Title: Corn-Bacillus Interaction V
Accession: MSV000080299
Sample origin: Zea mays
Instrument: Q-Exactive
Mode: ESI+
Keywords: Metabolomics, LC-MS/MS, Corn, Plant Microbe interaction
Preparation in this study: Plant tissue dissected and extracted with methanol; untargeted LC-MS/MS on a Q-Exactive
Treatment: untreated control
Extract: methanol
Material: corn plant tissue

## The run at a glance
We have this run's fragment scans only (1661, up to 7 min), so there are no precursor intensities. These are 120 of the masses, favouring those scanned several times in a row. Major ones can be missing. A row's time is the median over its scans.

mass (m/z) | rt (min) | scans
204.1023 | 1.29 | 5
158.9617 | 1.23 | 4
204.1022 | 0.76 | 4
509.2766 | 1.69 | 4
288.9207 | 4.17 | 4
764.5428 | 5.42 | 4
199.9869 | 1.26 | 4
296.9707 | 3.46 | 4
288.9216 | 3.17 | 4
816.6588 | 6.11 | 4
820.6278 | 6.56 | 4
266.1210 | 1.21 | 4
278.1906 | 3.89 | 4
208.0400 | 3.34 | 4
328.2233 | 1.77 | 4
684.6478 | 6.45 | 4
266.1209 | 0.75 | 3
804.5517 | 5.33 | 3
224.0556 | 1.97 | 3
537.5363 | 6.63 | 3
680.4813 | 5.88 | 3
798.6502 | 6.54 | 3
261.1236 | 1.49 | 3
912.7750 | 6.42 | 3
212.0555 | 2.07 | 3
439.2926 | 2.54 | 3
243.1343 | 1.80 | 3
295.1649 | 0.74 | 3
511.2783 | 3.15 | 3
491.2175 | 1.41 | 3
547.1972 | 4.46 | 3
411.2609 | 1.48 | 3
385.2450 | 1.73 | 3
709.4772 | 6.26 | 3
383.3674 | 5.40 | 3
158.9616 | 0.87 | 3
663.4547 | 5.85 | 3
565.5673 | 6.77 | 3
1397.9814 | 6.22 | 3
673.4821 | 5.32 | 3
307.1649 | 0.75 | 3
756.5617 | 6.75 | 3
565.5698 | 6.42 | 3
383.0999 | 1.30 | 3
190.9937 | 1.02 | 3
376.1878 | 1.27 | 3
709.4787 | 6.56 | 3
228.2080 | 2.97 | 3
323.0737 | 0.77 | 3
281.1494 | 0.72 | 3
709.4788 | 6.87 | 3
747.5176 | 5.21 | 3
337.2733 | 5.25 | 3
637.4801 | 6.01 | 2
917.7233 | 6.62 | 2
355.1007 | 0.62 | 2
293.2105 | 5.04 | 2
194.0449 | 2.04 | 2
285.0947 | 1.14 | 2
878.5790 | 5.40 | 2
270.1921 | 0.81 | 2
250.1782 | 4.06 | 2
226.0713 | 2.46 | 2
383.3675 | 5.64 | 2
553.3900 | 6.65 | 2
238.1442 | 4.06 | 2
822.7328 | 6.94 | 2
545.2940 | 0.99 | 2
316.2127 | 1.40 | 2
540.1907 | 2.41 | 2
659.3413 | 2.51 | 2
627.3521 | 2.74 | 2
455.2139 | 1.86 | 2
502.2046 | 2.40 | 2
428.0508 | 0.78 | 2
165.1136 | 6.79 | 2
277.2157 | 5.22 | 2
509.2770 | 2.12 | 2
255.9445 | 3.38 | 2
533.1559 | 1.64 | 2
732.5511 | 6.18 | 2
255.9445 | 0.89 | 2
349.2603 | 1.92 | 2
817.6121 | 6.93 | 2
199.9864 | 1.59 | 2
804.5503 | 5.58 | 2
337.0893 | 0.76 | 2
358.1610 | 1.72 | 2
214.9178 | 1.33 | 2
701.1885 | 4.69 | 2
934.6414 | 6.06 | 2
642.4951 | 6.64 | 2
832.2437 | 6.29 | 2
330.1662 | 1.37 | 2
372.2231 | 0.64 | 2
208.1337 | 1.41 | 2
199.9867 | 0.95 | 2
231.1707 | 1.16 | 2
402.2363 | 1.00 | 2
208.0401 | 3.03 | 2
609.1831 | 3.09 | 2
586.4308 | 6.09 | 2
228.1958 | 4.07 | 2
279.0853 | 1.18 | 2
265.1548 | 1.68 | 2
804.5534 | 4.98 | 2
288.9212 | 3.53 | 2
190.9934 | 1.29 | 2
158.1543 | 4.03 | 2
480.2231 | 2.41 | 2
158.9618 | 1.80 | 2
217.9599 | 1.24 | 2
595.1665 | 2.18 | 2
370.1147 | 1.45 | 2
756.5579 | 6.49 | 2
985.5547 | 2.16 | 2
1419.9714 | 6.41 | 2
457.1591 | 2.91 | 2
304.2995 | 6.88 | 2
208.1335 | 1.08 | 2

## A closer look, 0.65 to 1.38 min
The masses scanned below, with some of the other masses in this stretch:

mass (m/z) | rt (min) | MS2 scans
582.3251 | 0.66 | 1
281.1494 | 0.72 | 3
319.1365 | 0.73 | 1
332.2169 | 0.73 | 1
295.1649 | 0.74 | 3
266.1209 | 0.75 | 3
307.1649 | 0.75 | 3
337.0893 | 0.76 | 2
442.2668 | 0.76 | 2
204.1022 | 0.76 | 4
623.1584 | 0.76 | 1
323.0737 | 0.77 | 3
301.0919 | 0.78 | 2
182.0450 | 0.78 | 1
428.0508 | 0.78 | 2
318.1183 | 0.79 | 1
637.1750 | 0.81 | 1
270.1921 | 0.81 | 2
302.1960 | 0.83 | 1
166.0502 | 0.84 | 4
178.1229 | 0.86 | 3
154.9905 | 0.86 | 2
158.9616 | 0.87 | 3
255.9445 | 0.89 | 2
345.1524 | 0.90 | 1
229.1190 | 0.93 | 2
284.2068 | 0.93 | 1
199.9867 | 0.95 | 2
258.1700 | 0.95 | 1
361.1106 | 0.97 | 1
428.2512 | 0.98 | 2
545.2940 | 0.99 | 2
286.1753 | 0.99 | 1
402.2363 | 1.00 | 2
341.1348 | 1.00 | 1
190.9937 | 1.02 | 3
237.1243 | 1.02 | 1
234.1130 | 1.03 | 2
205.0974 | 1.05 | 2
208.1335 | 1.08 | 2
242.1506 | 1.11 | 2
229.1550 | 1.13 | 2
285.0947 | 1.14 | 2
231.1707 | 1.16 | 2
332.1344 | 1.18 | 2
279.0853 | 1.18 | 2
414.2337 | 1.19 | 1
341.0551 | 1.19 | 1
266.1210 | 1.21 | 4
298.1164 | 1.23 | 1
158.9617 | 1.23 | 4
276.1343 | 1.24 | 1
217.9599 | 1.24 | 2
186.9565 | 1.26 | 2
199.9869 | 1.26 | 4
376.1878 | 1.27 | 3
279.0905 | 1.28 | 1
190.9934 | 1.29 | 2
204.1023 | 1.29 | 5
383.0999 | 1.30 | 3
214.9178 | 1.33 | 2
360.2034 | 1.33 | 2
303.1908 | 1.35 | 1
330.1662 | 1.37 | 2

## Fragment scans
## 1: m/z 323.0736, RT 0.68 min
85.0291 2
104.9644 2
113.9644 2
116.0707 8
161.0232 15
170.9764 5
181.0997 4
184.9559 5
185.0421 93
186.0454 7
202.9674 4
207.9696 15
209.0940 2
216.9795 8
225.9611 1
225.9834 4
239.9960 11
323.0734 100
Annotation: C13H16NaO8+; most likely C13H16O8 as [M+Na]+. No structure assigned.
Peaks:
- 323.0734 C13H16NaO8+ (precursor)
- 185.0421 C6H10NaO5+ (loss of C7H6O3)
- 161.0232 C9H5O3+

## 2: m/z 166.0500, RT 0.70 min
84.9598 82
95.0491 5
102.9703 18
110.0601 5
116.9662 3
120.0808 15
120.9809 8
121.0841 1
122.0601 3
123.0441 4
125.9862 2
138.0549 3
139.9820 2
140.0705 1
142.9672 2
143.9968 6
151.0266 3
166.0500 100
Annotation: Probably not a sample metabolite as such: calcium adduct ion, CaC2H12N3O3+.

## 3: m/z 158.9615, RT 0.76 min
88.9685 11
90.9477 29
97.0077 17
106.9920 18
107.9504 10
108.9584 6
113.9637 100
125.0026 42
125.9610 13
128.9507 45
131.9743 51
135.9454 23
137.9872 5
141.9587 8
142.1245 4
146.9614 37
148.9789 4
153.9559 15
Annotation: Likely salt cluster ion.

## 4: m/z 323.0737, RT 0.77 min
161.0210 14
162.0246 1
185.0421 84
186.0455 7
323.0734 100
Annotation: C13H16NaO8+; most likely C13H16O8 as [M+Na]+. No structure assigned.
Peaks:
- 323.0734 C13H16NaO8+ (precursor)
- 185.0421 C6H10NaO5+ (loss of C7H6O3)
- 161.0210 C7H6NaO3+ (loss of C6H10O5)
Possible structures for C13H16O8 [M+Na]+ (probability):
- 0.04 1-(4-Hydroxybenzoyl)glucose, O=C(OC1OC(CO)C(O)C(O)C1O)c1ccc(O)cc1
- 0.04 Benzoic acid + 1O, O-Hex, O=C(O)c1ccccc1OC1OC(CO)C(O)C(O)C1O
- 0.03 glucosyl salicylate, O=C(OC1OC(CO)C(O)C(O)C1O)c1ccccc1O
- 0.89 not listed

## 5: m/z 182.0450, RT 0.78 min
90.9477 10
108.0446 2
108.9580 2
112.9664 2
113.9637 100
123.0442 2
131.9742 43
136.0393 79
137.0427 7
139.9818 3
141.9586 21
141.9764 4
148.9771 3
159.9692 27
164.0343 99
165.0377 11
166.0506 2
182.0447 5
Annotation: The ion is C8H8NO4+. Some main peaks are unassigned, so the spectrum may be mixed.

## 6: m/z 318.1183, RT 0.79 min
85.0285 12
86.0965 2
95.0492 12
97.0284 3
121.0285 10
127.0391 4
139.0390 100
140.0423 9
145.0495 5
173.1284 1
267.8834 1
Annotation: Elutes with scan 1, and together they fit one molecule, C13H16O8, as [M+Na]+ there and [M+NH4]+ here. Tentatively Benzoic acid + 1O, O-Hex, O=C(O)c1ccc(OC2OC(CO)C(O)C(O)C2O)cc1 or a related isomer (C13H16O8, [M+NH4]+).
Peaks:
- 145.0495 C6H9O4+ (loss of C7H11NO4)
- 139.0390 C7H7O3+ (loss of C6H13NO5)
- 121.0285 C7H5O2+ (loss of C6H15NO6)
- 95.0492 C6H7O+
- 85.0285 C4H5O2+
Possible structures for C13H16O8 [M+NH4]+ (probability):
- 0.14 Benzoic acid + 1O, O-Hex, O=C(O)c1ccc(OC2OC(CO)C(O)C(O)C2O)cc1
- 0.04 glucosyl salicylate, O=C(OC1OC(CO)C(O)C(O)C1O)c1ccccc1O
- 0.04 1-(4-Hydroxybenzoyl)glucose, O=C(OC1OC(CO)C(O)C(O)C1O)c1ccc(O)cc1
- 0.78 not listed

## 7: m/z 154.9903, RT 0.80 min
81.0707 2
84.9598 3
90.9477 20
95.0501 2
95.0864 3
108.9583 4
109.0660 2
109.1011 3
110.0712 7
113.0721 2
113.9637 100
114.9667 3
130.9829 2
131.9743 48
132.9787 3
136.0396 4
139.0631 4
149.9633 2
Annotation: Likely inorganic or metal-containing ion.

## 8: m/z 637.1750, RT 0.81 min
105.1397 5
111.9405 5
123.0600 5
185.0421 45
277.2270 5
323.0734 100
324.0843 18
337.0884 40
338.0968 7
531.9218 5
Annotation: C27H34NaO16+; most likely C27H34O16 as [M+Na]+. No structure assigned.
Peaks:
- 337.0884 C14H18NaO8+
- 324.0843 C15H16O8+•
- 323.0734 C13H16NaO8+
- 185.0421 C6H10NaO5+

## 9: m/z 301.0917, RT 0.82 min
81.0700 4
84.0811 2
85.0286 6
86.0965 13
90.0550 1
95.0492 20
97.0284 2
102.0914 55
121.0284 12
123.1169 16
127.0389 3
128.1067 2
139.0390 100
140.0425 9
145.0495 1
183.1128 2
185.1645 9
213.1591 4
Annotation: Appears at about the same time as scan 6, and together they fit one molecule, C13H16O8, as [M+NH4]+ there and [M+H]+ here. Going by this scan only: Precursor loses C6H10O5 to 139.0390, C6H12O6 to 121.0284. Small ions: 139.0390 C7H7O3+, 95.0492 C6H7O+, 86.0965 C5H12N+, 85.0286 C4H5O2+.

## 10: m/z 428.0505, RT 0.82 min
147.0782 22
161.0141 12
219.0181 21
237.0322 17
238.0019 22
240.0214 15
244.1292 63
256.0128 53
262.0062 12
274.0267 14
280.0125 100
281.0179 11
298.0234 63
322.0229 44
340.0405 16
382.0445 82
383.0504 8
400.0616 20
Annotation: Likely metal adduct ion.

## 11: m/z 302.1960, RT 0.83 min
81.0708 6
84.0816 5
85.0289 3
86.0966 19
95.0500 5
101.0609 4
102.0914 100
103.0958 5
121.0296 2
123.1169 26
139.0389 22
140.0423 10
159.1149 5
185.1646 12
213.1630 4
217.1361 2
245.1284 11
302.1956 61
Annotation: Tentatively CC1(C)CC(OC(=O)CCC(=O)O)CC(C)(C)N1CCO (C15H27NO5, [M+H]+).
Peaks:
- 302.1956 C15H28NO5+ (precursor)
- 139.0389 C7H7O3+
- 123.1169 C9H15+ (loss of C6H13NO5)
- 102.0914 C5H12NO+
- 95.0500 C6H7O+
- 86.0966 C5H12N+
- 84.0816 C5H10N+
- 81.0708 C6H9+
Possible structures for C15H27NO5 [M+H]+ (probability):
- 0.60 CC1(C)CC(OC(=O)CCC(=O)O)CC(C)(C)N1CCO
- 0.05 CC1(C)CC(O)CC(C)(C)N1CCOC(=O)CCC(=O)O
- 0.04 CCON1C(C)(C)CC(OC(=O)CCC(=O)O)CC1(C)C
- 0.03 CC(O)N1C(C)(C)CC(OC(=O)CCC(=O)O)CC1(C)C
- 0.28 not listed

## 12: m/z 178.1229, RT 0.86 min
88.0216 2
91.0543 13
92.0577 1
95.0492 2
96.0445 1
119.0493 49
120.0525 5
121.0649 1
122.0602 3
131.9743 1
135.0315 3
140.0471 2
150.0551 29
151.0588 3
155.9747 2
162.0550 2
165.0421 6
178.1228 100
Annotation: The ion is C11H16NO+.
Peaks:
- 178.1228 C11H16NO+ (precursor)
- 122.0602 C7H8NO+ (loss of C4H8)
- 119.0493 C8H7O+ (loss of C3H9N)
- 95.0492 C6H7O+ (loss of C5H9N)
- 91.0543 C7H7+ (loss of C4H9NO)

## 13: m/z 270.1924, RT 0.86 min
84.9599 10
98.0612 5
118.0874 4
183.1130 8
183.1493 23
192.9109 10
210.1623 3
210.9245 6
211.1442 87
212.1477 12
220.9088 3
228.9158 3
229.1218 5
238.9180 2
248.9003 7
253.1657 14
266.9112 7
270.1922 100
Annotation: C12H24N5O2+; most likely C12H23N5O2 as [M+H]+. No structure assigned. This scan alone may not settle the call.
Peaks:
- 270.1922 C12H24N5O2+ (precursor)
- 253.1657 C12H21N4O2+ (loss of NH3)
- 211.1442 C11H19N2O2+ (loss of CH5N3)
- 183.1493 C10H19N2O+ (loss of C2H5N3O)
- 183.1130 C9H15N2O2+ (loss of C3H9N3)
Possible structures for C12H23N5O2 [M+H]+ (probability):
- 0.21 cyclo(L-Leu-Arg), CC(C)CC1NC(=O)C(CCCNC(=N)N)NC1=O
- 0.03 CCC(C)C1NC(=O)C(CCCNC(=N)N)NC1=O (in silico)
- 0.76 not listed

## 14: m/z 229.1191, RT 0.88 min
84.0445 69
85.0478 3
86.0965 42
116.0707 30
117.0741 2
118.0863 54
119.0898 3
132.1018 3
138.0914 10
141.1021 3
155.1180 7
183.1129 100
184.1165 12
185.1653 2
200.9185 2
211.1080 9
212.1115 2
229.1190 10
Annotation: Formula C10H16N2O4, ion [M+H]+. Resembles Pyroglutamylvaline (CC(C)C(NC(=O)C1CCC(=O)N1)C(=O)O) but not peak for peak; possibly an isomer.
Peaks:
- 229.1190 C10H17N2O4+ (precursor)
- 211.1080 C10H15N2O3+ (loss of H2O)
- 183.1129 C9H15N2O2+ (loss of CH2O2)
- 155.1180 C8H15N2O+ (loss of C2H2O3)
- 138.0914 C8H12NO+ (loss of C2H5NO3)
- 118.0863 C5H12NO2+ (loss of C5H5NO2)
- 116.0707 C5H10NO2+ (loss of C5H7NO2)
- 86.0965 C5H12N+ (loss of C5H5NO4)
- 84.0445 C4H6NO+ (loss of C6H11NO3)

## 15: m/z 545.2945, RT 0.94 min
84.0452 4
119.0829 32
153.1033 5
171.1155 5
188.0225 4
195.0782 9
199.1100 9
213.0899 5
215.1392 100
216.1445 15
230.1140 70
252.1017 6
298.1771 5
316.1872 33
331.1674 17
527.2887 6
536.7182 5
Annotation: C23H41N6O9+; most likely C23H40N6O9 as [M+H]+. No structure assigned. Class: Carboxylic acids and derivatives.
Peaks:
- 316.1872 C14H26N3O5+
- 298.1771 C14H24N3O4+
- 252.1017 C16H14NO2+
- 230.1140 C9H16N3O4+
- 215.1392 C10H19N2O3+
- 153.1033 C8H13N2O+
- 84.0452 C4H6NO+
Possible structures for C23H40N6O9 [M+H]+ (probability):
- 0.22 CC(C)C(NC(=O)C1CCCN1C(=O)C(NC(=O)C(CCC(N)=O)NC(=O)C(N)C(C)O)C(C)O)C(=O)O (in silico)
- 0.78 not listed

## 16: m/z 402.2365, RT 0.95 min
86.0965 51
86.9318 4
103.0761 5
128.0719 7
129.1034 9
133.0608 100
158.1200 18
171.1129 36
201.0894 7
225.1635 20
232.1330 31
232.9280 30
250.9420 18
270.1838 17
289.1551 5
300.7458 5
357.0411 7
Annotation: C17H32N5O6+; most likely C17H31N5O6 as [M+H]+. No structure assigned.
Peaks:
- 289.1551 C16H21N2O3+
- 232.1330 C14H18NO2+
- 171.1129 C8H15N2O2+
- 133.0608 C4H9N2O3+
- 103.0761 C5H11O2+
- 86.0965 C5H12N+

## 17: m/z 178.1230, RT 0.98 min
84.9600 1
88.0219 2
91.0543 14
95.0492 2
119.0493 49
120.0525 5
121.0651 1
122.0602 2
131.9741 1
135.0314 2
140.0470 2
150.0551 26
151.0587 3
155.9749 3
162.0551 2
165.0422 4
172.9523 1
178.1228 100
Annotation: The ion is C11H16NO+.
Peaks:
- 178.1228 C11H16NO+ (precursor)
- 122.0602 C7H8NO+ (loss of C4H8)
- 119.0493 C8H7O+ (loss of C3H9N)
- 95.0492 C6H7O+ (loss of C5H9N)
- 91.0543 C7H7+ (loss of C4H9NO)

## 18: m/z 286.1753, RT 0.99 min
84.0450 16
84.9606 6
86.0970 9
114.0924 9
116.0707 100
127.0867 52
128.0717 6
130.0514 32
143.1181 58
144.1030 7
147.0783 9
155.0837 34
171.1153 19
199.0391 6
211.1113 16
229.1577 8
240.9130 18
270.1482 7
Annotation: C13H24N3O4+; most likely C13H23N3O4 as [M+H]+. No structure assigned. This scan alone may not settle the call.
Peaks:
- 144.1030 C7H14NO2+ (loss of C6H10N2O2)
- 143.1181 C7H15N2O+ (loss of C6H9NO3)
- 127.0867 C6H11N2O+ (loss of C7H13NO3)
- 116.0707 C5H10NO2+ (loss of C8H14N2O2)
- 86.0970 C5H12N+
- 84.0450 C4H6NO+
Possible structures for C13H23N3O4 [M+H]+ (probability):
- 0.18 Gly-Pro-Leu, CC(C)CC(NC(=O)C1CCCN1C(=O)CN)C(=O)O
- 0.15 Gly-Pro-Ile, CCC(C)C(NC(=O)C1CCCN1C(=O)CN)C(=O)O
- 0.67 not listed

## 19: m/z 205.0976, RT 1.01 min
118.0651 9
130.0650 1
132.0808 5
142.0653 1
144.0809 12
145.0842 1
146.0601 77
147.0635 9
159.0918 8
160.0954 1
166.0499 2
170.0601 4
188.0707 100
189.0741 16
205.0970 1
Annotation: [M+H]+, C11H12N2O2, c1cccc2[nH]cc(CC(N)C(=O)O)c12, Tryptophan [level 2] Alternative with the same formula: O=C(O)CNCc1c[nH]c2ccccc12.
Peaks:
- 205.0970 C11H13N2O2+ (precursor)
- 188.0707 C11H10NO2+ (loss of NH3)
- 170.0601 C11H8NO+ (loss of H2O + NH3)
- 159.0918 C10H11N2+ (loss of CH2O2)
- 146.0601 C9H8NO+ (loss of C2H5NO)
- 144.0809 C10H10N+ (loss of CH3NO2)
- 142.0653 C10H8N+ (loss of CH5NO2)
- 132.0808 C9H10N+ (loss of C2H3NO2)
- 130.0650 C9H8N+ (loss of C2H5NO2)
- 118.0651 C8H8N+ (loss of C3H5NO2)

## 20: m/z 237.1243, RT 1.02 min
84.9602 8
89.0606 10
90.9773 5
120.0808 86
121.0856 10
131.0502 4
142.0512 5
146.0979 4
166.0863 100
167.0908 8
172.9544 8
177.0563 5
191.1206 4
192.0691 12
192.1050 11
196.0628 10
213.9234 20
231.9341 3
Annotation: C12H17N2O3+; most likely C12H16N2O3 as [M+H]+. No structure assigned. This scan alone may not settle the call.
Peaks:
- 166.0863 C9H12NO2+ (loss of C3H5NO)
- 120.0808 C8H10N+ (loss of C4H7NO3)
Possible structures for C12H16N2O3 [M+H]+ (probability):
- 0.37 Ala-phe, CC(N)C(=O)NC(Cc1ccccc1)C(=O)O
- 0.19 beta-Ala-Phe, NCCC(=O)NC(Cc1ccccc1)C(=O)O
- 0.04 2-(ethylcarbamoylamino)-3-phenylpropanoic acid, CCNC(=O)NC(Cc1ccccc1)C(=O)O
- 0.40 not listed

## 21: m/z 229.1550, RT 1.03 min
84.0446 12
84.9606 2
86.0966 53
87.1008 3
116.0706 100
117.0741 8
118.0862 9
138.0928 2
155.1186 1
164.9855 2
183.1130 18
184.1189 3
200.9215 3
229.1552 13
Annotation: C11H21N2O3+; most likely C11H20N2O3 as [M+H]+. No structure assigned.
Peaks:
- 229.1552 C11H21N2O3+ (precursor)
- 183.1130 C9H15N2O2+ (loss of C2H6O)
- 118.0862 C5H12NO2+ (loss of C6H9NO)
- 116.0706 C5H10NO2+ (loss of C6H11NO)
- 86.0966 C5H12N+ (loss of C6H9NO3)
- 84.0446 C4H6NO+ (loss of C7H15NO2)
Possible structures for C11H20N2O3 [M+H]+ (probability):
- 0.07 Leucylproline, CC(C)CC(N)C(=O)N1CCCC1C(=O)O
- 0.04 H-Ile-Pro-OH, CCC(C)C(N)C(=O)N1CCCC1C(=O)O
- 0.89 not listed

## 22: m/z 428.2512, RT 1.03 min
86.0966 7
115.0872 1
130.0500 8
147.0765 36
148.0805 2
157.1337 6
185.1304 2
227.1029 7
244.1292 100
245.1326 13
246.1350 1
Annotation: C19H34N5O6+; most likely C19H33N5O6 as [M+H]+. No structure assigned. Class: Polypeptides.
Peaks:
- 244.1292 C10H18N3O4+ (loss of C9H16N2O2)
- 227.1029 C10H15N2O4+
- 157.1337 C8H17N2O+
- 147.0765 C5H11N2O3+
- 130.0500 C5H8NO3+
- 86.0966 C5H12N+
Possible structures for C19H33N5O6 [M+H]+ (probability):
- 0.14 CCC(C)C(NC(=O)C(C)N)C(=O)N1CCCC1C(=O)NC(CCC(N)=O)C(=O)O (in silico)
- 0.09 CC(C)CC(NC(=O)C(C)N)C(=O)N1CCCC1C(=O)NC(CCC(N)=O)C(=O)O (in silico)
- 0.77 not listed

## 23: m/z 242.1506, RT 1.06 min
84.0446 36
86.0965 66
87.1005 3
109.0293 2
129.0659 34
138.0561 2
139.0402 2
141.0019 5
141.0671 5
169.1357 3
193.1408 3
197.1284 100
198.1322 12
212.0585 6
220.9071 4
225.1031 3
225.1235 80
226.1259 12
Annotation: Tentatively CC(C)CC1NC(=O)C(CCC(N)=O)NC1=O or a related isomer (C11H19N3O3, [M+H]+). Class: Carboxylic acids and derivatives.
Peaks:
- 225.1235 C11H17N2O3+ (loss of NH3)
- 197.1284 C10H17N2O2+ (loss of CH3NO)
- 129.0659 C5H9N2O2+ (loss of C6H11NO)
- 86.0965 C5H12N+ (loss of C6H8N2O3)
- 84.0446 C4H6NO+ (loss of C7H14N2O2)

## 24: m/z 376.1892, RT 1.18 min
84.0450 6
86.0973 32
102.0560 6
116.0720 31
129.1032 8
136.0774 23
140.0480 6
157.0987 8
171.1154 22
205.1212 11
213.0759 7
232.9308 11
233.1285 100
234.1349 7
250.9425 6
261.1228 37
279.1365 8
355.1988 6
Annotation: Tentatively Pro-Tyr-Pro, O=C(NC(Cc1ccc(O)cc1)C(=O)N1CCCC1C(=O)O)C1CCCN1 or a related isomer (C19H25N3O5, [M+H]+). This scan alone may not settle the call.
Peaks:
- 261.1228 C14H17N2O3+ (loss of C5H9NO2)
- 234.1349 C10H20NO5+ (loss of C9H6N2)
- 233.1285 C13H17N2O2+ (loss of C6H9NO3)
- 213.0759 C10H13O5+ (loss of C9H13N3)
- 205.1212 C11H15N3O+•
- 129.1032 C6H13N2O+
- 86.0973 C5H12N+
- 84.0450 C4H6NO+

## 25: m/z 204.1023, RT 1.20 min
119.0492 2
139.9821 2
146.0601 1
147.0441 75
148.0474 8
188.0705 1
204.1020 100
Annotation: The ion is C12H14NO2+.
Peaks:
- 204.1020 C12H14NO2+ (precursor)
- 147.0441 C9H7O2+ (loss of C3H7N)

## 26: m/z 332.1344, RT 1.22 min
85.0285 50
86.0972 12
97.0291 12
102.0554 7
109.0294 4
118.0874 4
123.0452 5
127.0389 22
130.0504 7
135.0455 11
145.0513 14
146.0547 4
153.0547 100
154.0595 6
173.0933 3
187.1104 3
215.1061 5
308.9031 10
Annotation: C14H22NO8+; most likely C14H18O8 as [M+NH4]+. No structure assigned.
Peaks:
- 153.0547 C8H9O3+ (loss of C6H13NO5)
- 127.0389 C6H7O3+
- 109.0294 C6H5O2+
- 97.0291 C5H5O2+
- 85.0285 C4H5O2+

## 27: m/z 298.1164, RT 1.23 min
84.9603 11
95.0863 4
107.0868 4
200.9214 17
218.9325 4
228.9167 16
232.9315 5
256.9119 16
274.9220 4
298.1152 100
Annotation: The ion is C14H17N3NaO3+. This ion alone may not settle the call.

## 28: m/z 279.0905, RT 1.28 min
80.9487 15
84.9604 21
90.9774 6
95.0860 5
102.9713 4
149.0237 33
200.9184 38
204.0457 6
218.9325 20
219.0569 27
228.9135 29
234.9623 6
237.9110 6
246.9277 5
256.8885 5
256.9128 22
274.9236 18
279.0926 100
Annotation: Small ions: 95.0860 C7H11+.

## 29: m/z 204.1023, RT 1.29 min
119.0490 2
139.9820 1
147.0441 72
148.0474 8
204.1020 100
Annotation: The ion is C12H14NO2+.
Peaks:
- 204.1020 C12H14NO2+ (precursor)
- 147.0441 C9H7O2+ (loss of C3H7N)

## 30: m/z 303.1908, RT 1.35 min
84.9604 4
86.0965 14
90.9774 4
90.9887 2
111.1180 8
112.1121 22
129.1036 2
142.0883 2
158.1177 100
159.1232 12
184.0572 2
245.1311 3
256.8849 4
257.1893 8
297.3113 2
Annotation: Best ion formula, uncertain: C14H27N2O5+.
Peaks:
- 158.1177 C8H16NO2+ (loss of C6H11NO3)
- 112.1121 C7H14N+ (loss of C7H13NO5)
- 86.0965 C5H12N+

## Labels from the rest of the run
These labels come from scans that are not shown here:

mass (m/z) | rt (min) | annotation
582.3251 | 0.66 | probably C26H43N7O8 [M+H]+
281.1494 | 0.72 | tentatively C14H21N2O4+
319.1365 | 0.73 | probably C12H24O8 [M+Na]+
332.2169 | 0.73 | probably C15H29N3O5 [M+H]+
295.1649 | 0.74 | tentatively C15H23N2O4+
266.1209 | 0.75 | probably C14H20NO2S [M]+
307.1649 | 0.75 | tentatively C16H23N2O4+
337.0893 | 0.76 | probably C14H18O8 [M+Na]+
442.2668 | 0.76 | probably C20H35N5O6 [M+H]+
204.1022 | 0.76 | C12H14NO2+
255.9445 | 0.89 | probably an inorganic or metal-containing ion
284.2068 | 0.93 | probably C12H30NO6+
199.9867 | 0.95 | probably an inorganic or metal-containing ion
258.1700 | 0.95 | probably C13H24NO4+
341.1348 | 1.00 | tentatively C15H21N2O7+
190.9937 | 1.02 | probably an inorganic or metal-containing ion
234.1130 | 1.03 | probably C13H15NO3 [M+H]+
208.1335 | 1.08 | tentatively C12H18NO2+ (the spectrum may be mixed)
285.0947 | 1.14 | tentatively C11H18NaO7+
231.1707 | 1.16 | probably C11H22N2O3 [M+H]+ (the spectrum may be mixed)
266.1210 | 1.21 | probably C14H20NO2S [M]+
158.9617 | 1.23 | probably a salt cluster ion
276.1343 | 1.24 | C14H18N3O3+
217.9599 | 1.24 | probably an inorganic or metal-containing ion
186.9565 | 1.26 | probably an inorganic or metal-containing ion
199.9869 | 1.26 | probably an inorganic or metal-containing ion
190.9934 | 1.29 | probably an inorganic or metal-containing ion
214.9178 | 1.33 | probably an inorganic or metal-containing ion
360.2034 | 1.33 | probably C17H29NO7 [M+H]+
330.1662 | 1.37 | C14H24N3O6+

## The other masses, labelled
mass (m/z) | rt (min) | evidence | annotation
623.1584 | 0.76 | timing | probably [2M+Na]+ of the molecule that gives 318.1183 (tentatively Benzoic acid + 1O, O-Hex or an isomer)
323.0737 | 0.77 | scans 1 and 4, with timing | probably [M+Na]+ of the molecule that gives 318.1183 (tentatively Benzoic acid + 1O, O-Hex or an isomer)
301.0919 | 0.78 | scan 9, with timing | probably [M+H]+ of the molecule that gives 318.1183 (tentatively Benzoic acid + 1O, O-Hex or an isomer)
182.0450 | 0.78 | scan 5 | probably C8H8NO4+ (the spectrum may be mixed)
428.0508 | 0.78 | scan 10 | probably a metal adduct ion
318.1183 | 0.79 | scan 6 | tentatively Benzoic acid + 1O, O-Hex or an isomer, C13H16O8 [M+NH4]+
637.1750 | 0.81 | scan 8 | probably C27H34O16 [M+Na]+
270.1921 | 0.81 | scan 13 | probably C12H23N5O2 [M+H]+
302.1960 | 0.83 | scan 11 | tentatively CC1(C)CC(OC(=O)CCC(=O)O)CC(C)(C)N1CCO, C15H27NO5 [M+H]+, usually a lab contaminant
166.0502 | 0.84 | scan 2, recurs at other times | probably a calcium adduct ion (perhaps background, or a peak's tail)
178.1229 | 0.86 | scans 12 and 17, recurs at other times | C11H16NO+ (perhaps background, or a peak's tail)
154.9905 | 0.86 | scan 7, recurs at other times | probably an inorganic or metal-containing ion (perhaps background, or a peak's tail)
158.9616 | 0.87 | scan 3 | probably a salt cluster ion
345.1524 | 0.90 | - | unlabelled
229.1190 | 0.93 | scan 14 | tentatively Pyroglutamylvaline or an isomer, C10H16N2O4 [M+H]+
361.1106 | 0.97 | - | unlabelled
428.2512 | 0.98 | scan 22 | probably C19H33N5O6 [M+H]+
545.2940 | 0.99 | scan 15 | probably C23H40N6O9 [M+H]+
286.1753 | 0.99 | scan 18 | probably C13H23N3O4 [M+H]+
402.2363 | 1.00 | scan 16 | probably C17H31N5O6 [M+H]+
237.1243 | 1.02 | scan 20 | probably C12H16N2O3 [M+H]+
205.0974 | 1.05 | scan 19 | putatively Tryptophan or an isomer, C11H12N2O2 [M+H]+
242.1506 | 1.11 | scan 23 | tentatively CC(C)CC1NC(=O)C(CCC(N)=O)NC1=O or an isomer, C11H19N3O3 [M+H]+
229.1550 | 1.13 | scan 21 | probably C11H20N2O3 [M+H]+
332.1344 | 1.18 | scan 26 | probably C14H18O8 [M+NH4]+
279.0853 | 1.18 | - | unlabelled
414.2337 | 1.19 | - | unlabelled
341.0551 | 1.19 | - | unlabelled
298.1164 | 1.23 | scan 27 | probably C14H17N3NaO3+
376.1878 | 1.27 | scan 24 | tentatively Pro-Tyr-Pro or an isomer, C19H25N3O5 [M+H]+
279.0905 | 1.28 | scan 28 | unlabelled
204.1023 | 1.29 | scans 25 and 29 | C12H14NO2+
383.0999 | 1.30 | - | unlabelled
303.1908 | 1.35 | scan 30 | tentatively C14H27N2O5+

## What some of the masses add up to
- At 0.79 min, 4 masses probably come from one molecule, tentatively Benzoic acid + 1O, O-Hex or an isomer (C13H16O8): 318.1183 [M+NH4]+, 301.0919 [M+H]+, 323.0737 [M+Na]+ and 623.1584 [2M+Na]+.